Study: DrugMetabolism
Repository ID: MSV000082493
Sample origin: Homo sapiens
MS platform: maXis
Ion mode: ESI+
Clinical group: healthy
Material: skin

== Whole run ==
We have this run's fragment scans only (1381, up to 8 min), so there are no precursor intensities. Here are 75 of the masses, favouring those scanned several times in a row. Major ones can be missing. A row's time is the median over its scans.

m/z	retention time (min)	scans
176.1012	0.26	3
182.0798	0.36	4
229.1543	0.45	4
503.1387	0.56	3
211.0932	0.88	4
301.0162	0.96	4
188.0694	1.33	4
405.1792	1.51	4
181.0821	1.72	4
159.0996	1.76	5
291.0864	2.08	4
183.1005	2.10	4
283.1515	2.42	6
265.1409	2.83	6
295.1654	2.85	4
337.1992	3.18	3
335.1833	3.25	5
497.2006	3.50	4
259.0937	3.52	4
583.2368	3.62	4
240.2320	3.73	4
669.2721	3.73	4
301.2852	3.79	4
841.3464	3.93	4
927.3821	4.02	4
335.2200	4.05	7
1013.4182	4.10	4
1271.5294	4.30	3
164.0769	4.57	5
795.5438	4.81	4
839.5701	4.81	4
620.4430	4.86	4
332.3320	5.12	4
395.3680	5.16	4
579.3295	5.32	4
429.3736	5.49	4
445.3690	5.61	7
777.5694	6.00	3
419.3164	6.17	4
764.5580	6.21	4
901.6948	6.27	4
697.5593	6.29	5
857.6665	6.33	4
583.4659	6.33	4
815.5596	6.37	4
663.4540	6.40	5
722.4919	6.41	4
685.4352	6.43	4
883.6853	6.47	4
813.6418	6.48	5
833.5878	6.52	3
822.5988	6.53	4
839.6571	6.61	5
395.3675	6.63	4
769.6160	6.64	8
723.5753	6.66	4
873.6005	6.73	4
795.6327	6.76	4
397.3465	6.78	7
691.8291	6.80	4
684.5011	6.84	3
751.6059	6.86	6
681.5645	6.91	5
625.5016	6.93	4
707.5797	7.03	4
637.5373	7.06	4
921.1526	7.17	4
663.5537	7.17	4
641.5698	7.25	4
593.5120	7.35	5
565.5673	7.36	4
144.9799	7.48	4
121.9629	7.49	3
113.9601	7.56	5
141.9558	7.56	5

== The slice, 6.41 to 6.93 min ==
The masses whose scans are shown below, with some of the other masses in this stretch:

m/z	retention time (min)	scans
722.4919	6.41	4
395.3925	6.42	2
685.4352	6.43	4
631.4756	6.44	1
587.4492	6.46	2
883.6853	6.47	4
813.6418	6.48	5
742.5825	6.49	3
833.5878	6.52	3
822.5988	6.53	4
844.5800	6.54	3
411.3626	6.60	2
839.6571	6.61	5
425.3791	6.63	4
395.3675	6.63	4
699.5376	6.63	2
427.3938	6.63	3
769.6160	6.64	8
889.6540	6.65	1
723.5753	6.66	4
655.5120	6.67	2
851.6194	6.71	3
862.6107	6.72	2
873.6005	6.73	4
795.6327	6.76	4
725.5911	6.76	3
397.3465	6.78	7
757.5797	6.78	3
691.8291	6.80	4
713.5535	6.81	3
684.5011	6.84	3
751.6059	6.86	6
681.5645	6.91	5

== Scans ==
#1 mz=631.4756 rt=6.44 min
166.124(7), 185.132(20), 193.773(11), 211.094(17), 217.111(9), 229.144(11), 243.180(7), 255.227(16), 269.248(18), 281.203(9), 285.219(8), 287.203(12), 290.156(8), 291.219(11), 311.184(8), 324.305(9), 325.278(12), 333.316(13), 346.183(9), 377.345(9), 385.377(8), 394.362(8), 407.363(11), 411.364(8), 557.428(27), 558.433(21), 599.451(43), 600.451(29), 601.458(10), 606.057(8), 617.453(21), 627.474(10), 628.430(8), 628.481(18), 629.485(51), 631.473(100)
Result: Losses from the precursor: CH2O to 601.458, CH4O to 599.451. No formula scored well. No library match.

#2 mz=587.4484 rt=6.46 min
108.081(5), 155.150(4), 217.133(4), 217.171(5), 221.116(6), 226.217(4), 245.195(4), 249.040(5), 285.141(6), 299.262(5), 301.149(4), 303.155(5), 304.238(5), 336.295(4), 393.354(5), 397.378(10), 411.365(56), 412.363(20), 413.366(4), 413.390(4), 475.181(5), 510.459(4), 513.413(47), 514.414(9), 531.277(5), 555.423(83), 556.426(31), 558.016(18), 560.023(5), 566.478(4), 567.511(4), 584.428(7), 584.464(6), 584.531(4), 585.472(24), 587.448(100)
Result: Losses from the precursor: CH4O to 555.423. Small ions: 108.081 C7H10N+. No formula scored well. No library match.

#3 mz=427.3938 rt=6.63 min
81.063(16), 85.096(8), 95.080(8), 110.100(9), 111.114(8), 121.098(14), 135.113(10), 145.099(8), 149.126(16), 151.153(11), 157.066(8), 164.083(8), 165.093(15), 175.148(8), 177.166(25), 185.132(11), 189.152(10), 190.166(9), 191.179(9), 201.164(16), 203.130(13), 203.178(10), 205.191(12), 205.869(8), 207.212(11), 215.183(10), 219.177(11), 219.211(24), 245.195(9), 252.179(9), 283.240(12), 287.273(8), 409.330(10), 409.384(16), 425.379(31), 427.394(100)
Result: Ion formula C30H51O+; adduct and structure open.

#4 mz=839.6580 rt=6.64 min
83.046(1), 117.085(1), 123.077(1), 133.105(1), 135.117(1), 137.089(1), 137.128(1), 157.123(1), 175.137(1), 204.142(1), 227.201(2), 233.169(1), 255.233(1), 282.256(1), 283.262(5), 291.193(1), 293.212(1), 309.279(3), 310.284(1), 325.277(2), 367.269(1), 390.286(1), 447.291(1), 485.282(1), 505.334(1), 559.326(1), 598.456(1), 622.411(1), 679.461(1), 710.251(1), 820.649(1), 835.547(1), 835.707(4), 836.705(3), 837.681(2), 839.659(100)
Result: Small ions: 157.123 C9H17O2+, 135.117 C10H15+. No formula scored well. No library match.

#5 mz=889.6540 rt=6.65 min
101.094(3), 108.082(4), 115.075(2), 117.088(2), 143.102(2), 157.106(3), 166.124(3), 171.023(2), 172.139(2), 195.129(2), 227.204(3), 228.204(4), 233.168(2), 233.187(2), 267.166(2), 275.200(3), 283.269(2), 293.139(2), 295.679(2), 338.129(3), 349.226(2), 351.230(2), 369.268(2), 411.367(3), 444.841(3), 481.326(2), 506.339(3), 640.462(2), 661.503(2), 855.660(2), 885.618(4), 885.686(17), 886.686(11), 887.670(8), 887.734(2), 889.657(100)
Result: Losses from the precursor: H2S to 855.660. Small ions: 166.124 C10H16NO+, 108.082 C7H10N+. No formula scored well. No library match.

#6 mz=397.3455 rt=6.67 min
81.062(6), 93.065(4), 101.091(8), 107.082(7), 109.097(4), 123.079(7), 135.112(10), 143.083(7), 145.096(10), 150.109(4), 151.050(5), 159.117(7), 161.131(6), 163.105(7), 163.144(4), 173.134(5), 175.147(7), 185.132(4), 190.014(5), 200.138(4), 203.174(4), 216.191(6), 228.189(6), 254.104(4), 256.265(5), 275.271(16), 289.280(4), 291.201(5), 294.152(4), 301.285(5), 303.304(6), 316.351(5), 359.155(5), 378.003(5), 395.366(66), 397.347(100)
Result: Best ion formula, uncertain: C28H45O+. A better scan would help confirm this.

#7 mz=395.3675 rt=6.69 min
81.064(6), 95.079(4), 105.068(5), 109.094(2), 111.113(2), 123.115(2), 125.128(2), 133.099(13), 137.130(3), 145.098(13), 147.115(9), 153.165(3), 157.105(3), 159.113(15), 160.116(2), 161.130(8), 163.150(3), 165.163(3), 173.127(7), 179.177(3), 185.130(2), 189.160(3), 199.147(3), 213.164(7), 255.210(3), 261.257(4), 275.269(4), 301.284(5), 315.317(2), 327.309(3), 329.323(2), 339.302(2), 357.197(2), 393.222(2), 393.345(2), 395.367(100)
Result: Best ion formula, uncertain: C29H47+.

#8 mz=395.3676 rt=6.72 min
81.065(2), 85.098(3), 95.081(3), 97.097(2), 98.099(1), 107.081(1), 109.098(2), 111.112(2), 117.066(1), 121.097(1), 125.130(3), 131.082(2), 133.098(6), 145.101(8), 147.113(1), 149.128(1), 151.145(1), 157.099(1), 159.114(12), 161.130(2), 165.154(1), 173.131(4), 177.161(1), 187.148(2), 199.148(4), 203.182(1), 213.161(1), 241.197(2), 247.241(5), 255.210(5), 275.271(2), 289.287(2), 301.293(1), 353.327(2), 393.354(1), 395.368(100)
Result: Best ion formula, uncertain: C29H47+.

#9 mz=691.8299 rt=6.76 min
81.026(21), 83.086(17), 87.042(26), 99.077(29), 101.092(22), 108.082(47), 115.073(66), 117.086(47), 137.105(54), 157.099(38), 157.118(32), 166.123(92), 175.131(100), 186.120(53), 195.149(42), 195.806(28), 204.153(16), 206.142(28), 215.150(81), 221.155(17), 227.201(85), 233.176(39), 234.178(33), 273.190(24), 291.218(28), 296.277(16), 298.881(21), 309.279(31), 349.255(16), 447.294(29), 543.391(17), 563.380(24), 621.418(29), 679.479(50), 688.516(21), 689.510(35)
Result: Small ions: 87.042 C4H7O2+, 83.086 C6H11+. No formula scored well. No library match.

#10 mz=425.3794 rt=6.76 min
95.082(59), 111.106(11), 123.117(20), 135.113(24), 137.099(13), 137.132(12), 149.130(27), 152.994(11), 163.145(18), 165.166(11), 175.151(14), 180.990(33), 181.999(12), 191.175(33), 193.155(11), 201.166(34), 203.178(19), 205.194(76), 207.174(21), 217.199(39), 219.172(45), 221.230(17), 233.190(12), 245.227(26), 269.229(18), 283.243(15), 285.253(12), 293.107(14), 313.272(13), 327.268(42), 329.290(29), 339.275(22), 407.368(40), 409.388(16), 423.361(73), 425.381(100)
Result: Losses from the precursor: H2O to 407.368. Small ions: 137.132 C10H17+, 123.117 C9H15+. No formula scored well. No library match.

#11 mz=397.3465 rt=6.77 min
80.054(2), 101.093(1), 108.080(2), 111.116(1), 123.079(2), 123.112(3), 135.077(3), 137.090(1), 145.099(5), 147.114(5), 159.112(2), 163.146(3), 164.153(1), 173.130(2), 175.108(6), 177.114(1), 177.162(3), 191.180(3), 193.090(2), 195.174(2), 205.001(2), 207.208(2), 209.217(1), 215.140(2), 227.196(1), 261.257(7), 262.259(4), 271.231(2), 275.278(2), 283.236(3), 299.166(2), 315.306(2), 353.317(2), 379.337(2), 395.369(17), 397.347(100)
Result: Best ion formula, uncertain: C28H45O+.

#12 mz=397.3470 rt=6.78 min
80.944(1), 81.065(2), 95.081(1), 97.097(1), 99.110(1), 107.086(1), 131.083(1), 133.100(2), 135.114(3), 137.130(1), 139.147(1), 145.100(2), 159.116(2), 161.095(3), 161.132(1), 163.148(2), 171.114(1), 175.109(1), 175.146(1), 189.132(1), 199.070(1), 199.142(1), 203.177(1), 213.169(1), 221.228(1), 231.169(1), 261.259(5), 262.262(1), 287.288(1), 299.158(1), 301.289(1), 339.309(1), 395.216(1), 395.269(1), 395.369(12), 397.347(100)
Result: Best ion formula, uncertain: C28H45O+.

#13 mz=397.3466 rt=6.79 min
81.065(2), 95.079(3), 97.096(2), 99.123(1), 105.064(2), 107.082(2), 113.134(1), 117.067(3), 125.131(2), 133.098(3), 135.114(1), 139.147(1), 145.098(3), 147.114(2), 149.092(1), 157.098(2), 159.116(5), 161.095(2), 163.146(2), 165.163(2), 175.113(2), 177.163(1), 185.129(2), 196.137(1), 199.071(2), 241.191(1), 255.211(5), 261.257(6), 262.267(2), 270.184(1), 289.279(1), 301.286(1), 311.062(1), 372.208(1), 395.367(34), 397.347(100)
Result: Ion formula C28H45O+; adduct and structure open. A better scan would help confirm this.

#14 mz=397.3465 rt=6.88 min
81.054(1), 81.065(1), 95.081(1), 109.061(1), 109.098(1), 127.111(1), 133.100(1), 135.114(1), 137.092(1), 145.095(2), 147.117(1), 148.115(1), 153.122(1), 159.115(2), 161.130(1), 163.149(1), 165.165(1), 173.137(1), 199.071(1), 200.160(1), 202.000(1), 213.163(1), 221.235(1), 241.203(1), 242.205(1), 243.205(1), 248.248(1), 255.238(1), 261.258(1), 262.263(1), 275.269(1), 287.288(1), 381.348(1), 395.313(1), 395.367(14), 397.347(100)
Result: Ion formula C28H45O+; adduct and structure open. A better scan would help confirm this.

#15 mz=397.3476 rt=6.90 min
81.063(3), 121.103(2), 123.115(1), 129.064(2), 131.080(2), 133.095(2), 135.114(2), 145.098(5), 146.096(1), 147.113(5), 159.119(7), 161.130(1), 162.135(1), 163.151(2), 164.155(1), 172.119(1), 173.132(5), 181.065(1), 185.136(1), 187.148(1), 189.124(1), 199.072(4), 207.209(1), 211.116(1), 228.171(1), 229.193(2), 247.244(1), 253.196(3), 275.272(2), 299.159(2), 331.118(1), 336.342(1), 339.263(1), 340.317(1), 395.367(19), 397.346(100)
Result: Ion formula C28H45O+; adduct and structure open. A better scan would help confirm this.

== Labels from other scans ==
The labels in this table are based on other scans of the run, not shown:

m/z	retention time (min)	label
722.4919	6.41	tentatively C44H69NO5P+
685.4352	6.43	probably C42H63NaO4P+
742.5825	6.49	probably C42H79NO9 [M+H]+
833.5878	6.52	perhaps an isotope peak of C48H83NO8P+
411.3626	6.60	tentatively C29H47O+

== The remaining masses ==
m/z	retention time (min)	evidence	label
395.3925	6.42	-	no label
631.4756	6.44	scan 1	no label
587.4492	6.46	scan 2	no label
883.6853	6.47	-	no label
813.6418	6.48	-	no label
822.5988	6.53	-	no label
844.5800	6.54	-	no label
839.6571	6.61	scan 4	no label
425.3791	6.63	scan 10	no label
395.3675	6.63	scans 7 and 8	tentatively C29H47+
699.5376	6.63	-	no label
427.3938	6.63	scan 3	probably C30H51O+
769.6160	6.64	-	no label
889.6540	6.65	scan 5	no label
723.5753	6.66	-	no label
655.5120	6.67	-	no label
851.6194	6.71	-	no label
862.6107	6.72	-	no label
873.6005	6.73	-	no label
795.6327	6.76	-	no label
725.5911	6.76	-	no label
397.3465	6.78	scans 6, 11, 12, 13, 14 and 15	tentatively C28H45O+
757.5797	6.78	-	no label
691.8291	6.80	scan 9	no label
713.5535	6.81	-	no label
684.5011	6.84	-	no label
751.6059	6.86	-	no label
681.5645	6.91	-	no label